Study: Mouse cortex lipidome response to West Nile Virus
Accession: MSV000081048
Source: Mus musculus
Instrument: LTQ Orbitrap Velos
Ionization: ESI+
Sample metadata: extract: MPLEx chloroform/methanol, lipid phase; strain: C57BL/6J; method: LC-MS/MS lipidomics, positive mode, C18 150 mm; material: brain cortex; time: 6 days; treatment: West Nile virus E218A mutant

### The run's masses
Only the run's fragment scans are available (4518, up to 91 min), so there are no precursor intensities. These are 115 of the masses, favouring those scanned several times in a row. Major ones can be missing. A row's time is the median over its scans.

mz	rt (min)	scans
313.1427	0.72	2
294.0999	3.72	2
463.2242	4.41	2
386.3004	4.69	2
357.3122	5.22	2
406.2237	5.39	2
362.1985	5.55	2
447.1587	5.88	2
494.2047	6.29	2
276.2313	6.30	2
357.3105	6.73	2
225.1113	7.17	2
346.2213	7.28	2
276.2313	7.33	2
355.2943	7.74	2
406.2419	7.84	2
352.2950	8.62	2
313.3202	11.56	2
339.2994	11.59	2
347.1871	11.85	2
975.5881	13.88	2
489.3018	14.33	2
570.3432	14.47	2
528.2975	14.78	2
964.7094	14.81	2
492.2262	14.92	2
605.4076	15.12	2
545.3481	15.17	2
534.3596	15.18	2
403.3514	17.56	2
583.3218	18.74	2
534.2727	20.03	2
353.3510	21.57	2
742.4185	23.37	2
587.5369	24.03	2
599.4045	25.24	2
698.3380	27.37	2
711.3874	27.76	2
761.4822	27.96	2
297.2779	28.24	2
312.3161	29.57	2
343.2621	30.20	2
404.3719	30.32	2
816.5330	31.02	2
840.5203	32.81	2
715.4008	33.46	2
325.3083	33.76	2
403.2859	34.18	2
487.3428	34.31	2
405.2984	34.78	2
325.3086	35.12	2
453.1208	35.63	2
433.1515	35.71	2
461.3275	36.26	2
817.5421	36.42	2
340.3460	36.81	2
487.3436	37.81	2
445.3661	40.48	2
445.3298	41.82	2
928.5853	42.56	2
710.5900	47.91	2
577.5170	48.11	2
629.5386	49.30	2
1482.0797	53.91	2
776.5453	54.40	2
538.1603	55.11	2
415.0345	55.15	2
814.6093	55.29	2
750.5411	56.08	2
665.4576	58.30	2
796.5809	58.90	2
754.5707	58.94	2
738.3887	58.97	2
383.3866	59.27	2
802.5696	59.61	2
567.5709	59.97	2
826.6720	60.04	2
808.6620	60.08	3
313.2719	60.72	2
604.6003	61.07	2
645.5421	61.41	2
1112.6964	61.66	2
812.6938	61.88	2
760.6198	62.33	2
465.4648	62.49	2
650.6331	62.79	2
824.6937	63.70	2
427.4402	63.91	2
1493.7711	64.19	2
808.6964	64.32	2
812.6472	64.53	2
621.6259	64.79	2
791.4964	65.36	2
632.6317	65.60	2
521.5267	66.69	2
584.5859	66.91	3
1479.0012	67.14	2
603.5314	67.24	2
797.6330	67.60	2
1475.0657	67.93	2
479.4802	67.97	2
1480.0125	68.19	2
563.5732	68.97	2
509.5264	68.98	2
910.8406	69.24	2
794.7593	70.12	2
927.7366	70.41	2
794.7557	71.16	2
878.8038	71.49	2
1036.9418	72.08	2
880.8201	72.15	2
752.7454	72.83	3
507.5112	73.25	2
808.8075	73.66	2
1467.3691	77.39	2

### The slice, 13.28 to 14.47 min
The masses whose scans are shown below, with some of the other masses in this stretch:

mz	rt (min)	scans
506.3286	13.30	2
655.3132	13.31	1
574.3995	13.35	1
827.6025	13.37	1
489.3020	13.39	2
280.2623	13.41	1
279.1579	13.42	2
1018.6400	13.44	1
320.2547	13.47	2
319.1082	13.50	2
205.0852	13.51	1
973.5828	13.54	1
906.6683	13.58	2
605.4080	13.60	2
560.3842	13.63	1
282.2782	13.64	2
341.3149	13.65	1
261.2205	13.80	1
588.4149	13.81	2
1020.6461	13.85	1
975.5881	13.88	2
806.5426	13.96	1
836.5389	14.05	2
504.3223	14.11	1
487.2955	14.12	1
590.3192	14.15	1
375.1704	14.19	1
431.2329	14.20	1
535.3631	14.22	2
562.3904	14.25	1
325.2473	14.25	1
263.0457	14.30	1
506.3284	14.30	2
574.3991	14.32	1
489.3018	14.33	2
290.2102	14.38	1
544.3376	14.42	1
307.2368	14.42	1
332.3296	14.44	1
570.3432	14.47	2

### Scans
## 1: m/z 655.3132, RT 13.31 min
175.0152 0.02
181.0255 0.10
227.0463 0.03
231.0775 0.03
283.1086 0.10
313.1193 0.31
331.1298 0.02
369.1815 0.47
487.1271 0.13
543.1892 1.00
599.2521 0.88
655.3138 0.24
Losses from the precursor: C4H8 to 599.2521. Tentative formulas, best first: C40H44N2NaO5+, score 0.29. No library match.

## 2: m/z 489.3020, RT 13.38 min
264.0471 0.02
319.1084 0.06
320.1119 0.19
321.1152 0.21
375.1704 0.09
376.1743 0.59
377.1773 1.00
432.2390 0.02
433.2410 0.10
Ion formula probably C29H44O4P+. What was isolated is the M+2 isotope of that ion.

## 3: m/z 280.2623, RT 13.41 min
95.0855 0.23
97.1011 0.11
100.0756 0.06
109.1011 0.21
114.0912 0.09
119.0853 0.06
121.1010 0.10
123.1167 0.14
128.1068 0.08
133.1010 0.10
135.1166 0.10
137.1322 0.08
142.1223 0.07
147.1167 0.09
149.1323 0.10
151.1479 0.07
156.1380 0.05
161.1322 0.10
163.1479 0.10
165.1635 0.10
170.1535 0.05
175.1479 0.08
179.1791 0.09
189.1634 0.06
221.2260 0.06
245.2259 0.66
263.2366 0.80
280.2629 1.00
C18H34NO+; most likely C18H33NO as [M+H]+. No structure assigned. Class: Fatty Acyls.
Peak assignments:
  95.0855 C7H11+
  97.1011 C7H13+
  100.0756 C5H10NO+
  109.1011 C8H13+
  114.0912 C6H12NO+
  119.0853 C9H11+
  121.1010 C9H13+
  123.1167 C9H15+
  128.1068 C7H14NO+
  133.1010 C10H13+
  135.1166 C10H15+
  137.1322 C10H17+
  142.1223 C8H16NO+
  147.1167 C11H15+
  149.1323 C11H17+
  151.1479 C11H19+
  156.1380 C9H18NO+
  163.1479 C12H19+
  165.1635 C12H21+
  170.1535 C10H20NO+
  179.1791 C13H23+
  221.2260 C16H29+
  245.2259 C18H29+
  263.2366 C18H31O+
  280.2629 precursor

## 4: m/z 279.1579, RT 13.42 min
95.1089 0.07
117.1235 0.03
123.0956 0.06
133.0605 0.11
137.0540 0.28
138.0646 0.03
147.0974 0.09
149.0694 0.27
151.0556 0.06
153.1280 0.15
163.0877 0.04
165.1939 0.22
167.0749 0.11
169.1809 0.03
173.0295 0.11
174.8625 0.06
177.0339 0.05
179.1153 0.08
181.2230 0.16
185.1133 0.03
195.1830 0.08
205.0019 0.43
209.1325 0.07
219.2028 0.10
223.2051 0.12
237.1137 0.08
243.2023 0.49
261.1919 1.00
Ion formula probably C16H23O4+. Much of the strong signal is not assigned to this ion.

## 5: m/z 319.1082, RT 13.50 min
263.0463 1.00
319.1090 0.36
Ion formula probably C16H16FN2O4+. A better scan would help confirm this.
Peak assignments:
  263.0463 C12H8FN2O4+
  319.1090 precursor

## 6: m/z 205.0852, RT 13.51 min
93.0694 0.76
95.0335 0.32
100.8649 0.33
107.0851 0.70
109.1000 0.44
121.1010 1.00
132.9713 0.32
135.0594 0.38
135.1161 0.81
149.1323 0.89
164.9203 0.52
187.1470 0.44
The ion is C12H13O3+. A better scan would help confirm this.

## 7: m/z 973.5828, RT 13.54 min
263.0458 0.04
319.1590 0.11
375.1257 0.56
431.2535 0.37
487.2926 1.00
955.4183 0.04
Ion formula probably C58H87O8P2+. A better scan would help confirm this.
Peak assignments:
  375.1257 C20H25O3P2+
  487.2926 C22H49O7P2+

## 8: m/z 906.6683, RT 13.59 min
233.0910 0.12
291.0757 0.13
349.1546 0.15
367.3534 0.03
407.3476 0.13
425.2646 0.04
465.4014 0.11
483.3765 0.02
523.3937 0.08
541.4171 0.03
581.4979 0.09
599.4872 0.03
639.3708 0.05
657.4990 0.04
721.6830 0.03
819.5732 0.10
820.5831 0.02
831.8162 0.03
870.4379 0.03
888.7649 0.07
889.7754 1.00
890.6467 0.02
The ion is C45H96NO16+. A better scan would help confirm this. Much of the strong signal is not assigned to this ion.

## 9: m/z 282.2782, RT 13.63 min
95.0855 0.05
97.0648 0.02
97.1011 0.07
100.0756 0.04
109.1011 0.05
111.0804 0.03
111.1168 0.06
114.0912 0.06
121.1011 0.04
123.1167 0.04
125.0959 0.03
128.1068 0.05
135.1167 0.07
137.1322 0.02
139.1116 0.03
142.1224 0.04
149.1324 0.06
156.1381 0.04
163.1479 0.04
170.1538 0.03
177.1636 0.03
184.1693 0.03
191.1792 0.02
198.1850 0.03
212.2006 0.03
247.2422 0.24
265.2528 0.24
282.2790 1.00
A weak lead: FA 18:1 amide, C18H35NO, [M+H]+.
Peak assignments:
  95.0855 C7H11+
  97.0648 C6H9O+
  97.1011 C7H13+
  100.0756 C5H10NO+
  109.1011 C8H13+
  111.0804 C7H11O+
  111.1168 C8H15+
  114.0912 C6H12NO+
  121.1011 C9H13+
  123.1167 C9H15+
  125.0959 C8H13O+
  128.1068 C7H14NO+
  135.1167 C10H15+
  137.1322 C10H17+
  139.1116 C9H15O+
  142.1224 C8H16NO+
  149.1324 C11H17+
  156.1381 C9H18NO+
  170.1538 C10H20NO+
  184.1693 C11H22NO+
  198.1850 C12H24NO+
  212.2006 C13H26NO+
  247.2422 C18H31+
  265.2528 C18H33O+
  282.2790 precursor

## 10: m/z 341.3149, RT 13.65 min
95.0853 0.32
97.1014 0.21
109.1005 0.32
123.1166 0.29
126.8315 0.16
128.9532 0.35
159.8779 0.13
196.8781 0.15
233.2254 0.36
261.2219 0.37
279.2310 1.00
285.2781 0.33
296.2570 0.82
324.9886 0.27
Ion formula probably C20H41N2O2+. This ion alone may not settle the call.
Peak assignments:
  95.0853 C7H11+
  97.1014 C7H13+
  109.1005 C8H13+
  123.1166 C9H15+
  233.2254 C17H29+
  285.2781 C18H37O2+
  296.2570 C18H34NO2+

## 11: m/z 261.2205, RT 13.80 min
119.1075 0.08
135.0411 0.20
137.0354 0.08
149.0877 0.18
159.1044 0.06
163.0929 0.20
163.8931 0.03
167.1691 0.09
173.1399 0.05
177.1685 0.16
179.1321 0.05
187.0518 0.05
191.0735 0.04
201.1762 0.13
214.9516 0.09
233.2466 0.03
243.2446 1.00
The ion is C18H29O+. A better scan would help confirm this. Much of the strong signal is not assigned to this ion.

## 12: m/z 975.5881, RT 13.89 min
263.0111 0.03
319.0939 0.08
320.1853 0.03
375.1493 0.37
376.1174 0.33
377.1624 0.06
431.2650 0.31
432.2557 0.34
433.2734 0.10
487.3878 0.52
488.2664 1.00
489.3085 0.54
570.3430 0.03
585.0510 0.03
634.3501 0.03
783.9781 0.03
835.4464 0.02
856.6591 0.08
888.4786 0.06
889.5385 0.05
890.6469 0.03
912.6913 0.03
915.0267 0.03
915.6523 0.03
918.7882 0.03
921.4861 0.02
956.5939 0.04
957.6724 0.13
Ion formula probably C58H87O8P2+. What was isolated is the M+2 isotope of that ion.

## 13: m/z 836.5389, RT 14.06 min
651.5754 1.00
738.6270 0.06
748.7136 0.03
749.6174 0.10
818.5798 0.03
The ion is C46H79NO10P+. A better scan would help confirm this.

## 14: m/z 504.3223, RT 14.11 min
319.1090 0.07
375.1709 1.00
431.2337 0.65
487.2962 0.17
Ion formula probably C29H47NO4P+.
Peak assignments:
  319.1090 C17H20O4P+
  375.1709 C21H28O4P+
  431.2337 C25H36O4P+
  487.2962 C29H44O4P+
Structure candidates for C29H43O4P [M+NH4]+, most likely first:
  CC(C)(C)c1cc2c(c(C(C)(C)C)c1)OP(=O)(O)Oc1c(cc(C(C)(C)C)cc1C(C)(C)C)C2: 0.47
  something else: 0.53

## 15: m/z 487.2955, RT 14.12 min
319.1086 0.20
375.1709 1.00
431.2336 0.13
Tentatively CC(C)(C)c1cc2c(c(C(C)(C)C)c1)OP(=O)(O)Oc1c(cc(C(C)(C)C)cc1C(C)(C)C)C2 (C29H43O4P, [M+H]+).
Peak assignments:
  319.1086 C17H20O4P+
  375.1709 C21H28O4P+
  431.2336 C25H36O4P+
Structure candidates for C29H43O4P [M+H]+, most likely first:
  CC(C)(C)c1cc2c(c(C(C)(C)C)c1)OP(=O)(O)Oc1c(cc(C(C)(C)C)cc1C(C)(C)C)C2: 0.54
  CC(C)(C)c1ccc2c(C(C)(C)C)c1Cc1c(C(C)(C)C)ccc(c1C(C)(C)C)OP(=O)(O)O2: 0.04
  COP1(=O)Oc2c(cc(C(C)(C)C)cc2C(C)(C)C)-c2cc(C(C)(C)C)cc(C(C)(C)C)c2O1: 0.04
  CC(C)(C)c1cc2c(c(C(C)(C)C)c1)Cc1c(cc(C(C)(C)C)cc1C(C)(C)C)OP(=O)(O)O2: 0.04
  something else: 0.34

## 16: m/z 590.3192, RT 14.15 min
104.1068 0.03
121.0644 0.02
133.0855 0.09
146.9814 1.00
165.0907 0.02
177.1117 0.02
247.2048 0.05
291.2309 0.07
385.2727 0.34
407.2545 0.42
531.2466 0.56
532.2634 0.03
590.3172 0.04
Probably LPC 22:6, C30H50NO7P, as [M+Na]+.
Peak assignments:
  146.9814 C2H5NaO4P+
  247.2048 C17H27O+
  291.2309 C19H31O2+
  385.2727 C25H37O3+
  531.2466 C27H41NaO7P+
  590.3172 precursor

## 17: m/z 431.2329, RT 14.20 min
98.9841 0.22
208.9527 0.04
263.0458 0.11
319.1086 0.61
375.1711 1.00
Losses from the precursor: C4H8 to 375.1711. Tentative formulas, best first: C25H36O4P+, score 0.38. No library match.

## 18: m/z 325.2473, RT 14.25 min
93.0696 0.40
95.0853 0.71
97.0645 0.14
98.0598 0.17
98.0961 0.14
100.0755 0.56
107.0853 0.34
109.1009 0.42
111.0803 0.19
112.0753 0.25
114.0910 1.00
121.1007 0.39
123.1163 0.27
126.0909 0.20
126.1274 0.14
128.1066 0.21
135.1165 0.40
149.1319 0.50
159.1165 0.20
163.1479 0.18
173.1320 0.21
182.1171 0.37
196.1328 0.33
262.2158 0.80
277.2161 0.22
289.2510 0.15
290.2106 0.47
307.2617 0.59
Ion formula probably C18H33N2O3+. A better scan would help confirm this.
Peak assignments:
  93.0696 C7H9+
  95.0853 C7H11+
  97.0645 C6H9O+
  98.0598 C5H8NO+
  98.0961 C6H12N+
  100.0755 C5H10NO+
  107.0853 C8H11+
  109.1009 C8H13+
  111.0803 C7H11O+
  112.0753 C6H10NO+
  114.0910 C6H12NO+
  121.1007 C9H13+
  123.1163 C9H15+
  126.0909 C7H12NO+
  126.1274 C8H16N+
  128.1066 C7H14NO+
  135.1165 C10H15+
  149.1319 C11H17+
  159.1165 C12H15+
  163.1479 C12H19+
  173.1320 C13H17+
  182.1171 C10H16NO2+
  196.1328 C11H18NO2+
  262.2158 C17H28NO+
  290.2106 C18H28NO2+

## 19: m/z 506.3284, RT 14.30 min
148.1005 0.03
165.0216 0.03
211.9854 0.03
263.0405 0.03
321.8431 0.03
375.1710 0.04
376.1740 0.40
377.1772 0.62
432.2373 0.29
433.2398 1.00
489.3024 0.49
Ion formula probably C29H47NO4P+. What was isolated is the M+2 isotope of that ion.

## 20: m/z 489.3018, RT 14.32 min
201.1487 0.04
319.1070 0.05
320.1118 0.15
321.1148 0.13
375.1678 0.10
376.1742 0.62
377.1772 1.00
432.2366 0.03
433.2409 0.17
Ion formula probably C29H44O4P+. What was isolated is the M+2 isotope of that ion.

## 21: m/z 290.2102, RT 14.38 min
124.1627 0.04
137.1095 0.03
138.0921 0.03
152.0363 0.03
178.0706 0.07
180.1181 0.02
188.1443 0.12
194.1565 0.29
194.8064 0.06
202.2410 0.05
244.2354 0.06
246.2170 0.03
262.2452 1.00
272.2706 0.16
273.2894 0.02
The ion is C18H28NO2+. A better scan would help confirm this. Much of the strong signal is not assigned to this ion.

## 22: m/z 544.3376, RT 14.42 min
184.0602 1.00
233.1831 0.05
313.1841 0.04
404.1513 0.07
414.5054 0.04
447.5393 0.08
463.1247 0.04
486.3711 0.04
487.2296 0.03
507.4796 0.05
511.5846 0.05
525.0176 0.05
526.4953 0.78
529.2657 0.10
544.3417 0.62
Ion formula probably C28H51NO7P+. A better scan would help confirm this.
Peak assignments:
  184.0602 C8H10NO4+
  544.3417 precursor

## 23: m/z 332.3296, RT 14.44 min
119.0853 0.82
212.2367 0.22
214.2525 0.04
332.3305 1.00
[M]+ of C23H42N; a weak lead is dodecyl-[(4-ethylphenyl)methyl]-dimethylazanium, CCCCCCCCCCCC[N+](C)(C)Cc1ccc(CC)cc1 or something close to it. Class: Benzene and substituted derivatives.
Peak assignments:
  119.0853 C9H11+
  212.2367 C14H30N+
  214.2525 C14H32N+
  332.3305 precursor

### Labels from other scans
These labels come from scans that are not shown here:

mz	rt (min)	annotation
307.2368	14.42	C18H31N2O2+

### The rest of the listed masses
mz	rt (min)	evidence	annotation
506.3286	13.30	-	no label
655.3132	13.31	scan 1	no label
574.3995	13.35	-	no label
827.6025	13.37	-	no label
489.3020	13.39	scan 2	perhaps an isotope peak of C29H44O4P+
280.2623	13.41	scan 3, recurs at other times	probably C18H33NO [M+H]+ (perhaps background, or a peak's tail)
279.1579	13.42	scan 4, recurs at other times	tentatively C16H23O4+ (the spectrum may be mixed) (perhaps background, or a peak's tail)
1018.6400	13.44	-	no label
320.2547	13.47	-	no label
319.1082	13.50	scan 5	tentatively C16H16FN2O4+
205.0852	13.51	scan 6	probably C12H13O3+
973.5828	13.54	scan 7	tentatively C58H87O8P2+
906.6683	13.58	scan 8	probably C45H96NO16+ (the spectrum may be mixed)
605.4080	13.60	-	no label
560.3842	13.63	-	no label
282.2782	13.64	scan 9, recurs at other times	tentatively FA 18:1 amide, C18H35NO [M+H]+, usually a lab contaminant (perhaps background, or a peak's tail)
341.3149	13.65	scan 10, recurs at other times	tentatively C20H41N2O2+ (perhaps background, or a peak's tail)
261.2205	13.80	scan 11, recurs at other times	probably C18H29O+ (the spectrum may be mixed) (perhaps background, or a peak's tail)
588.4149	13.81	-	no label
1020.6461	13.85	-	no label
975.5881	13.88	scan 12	perhaps an isotope peak of C58H87O8P2+
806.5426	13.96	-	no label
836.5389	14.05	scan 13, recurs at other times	probably C46H79NO10P+ (perhaps background, or a peak's tail)
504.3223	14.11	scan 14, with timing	probably [M+NH4]+ of the molecule that gives 487.2955 (C29H43O4P), usually a lab contaminant
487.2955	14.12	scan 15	tentatively CC(C)(C)c1cc2c(c(C(C)(C)C)c1)OP(=O)(O)Oc1c(cc(C(C)(C)C)cc1C(C)(C)C)C2, C29H43O4P [M+H]+, usually a lab contaminant
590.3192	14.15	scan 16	likely LPC 22:6, C30H50NO7P [M+Na]+
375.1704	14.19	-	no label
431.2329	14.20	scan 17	no label
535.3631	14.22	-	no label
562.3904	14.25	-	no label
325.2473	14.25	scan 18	tentatively C18H33N2O3+
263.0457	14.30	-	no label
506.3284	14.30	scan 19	perhaps an isotope peak of C29H47NO4P+
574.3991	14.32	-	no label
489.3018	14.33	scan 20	perhaps an isotope peak of C29H44O4P+
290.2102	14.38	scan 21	probably C18H28NO2+ (the spectrum may be mixed)
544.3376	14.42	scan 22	tentatively C28H51NO7P+
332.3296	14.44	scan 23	tentatively dodecyl-[(4-ethylphenyl)methyl]-dimethylazanium or an isomer, C23H42N [M]+, usually a lab contaminant
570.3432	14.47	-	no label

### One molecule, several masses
- At 14.12 min, 2 masses probably come from one molecule, tentatively CC(C)(C)c1cc2c(c(C(C)(C)C)c1)OP(=O)(O)Oc1c(cc(C(C)(C)C)cc1C(C)(C)C)C2 (C29H43O4P), usually a lab contaminant: 487.2955 [M+H]+ and 504.3223 [M+NH4]+.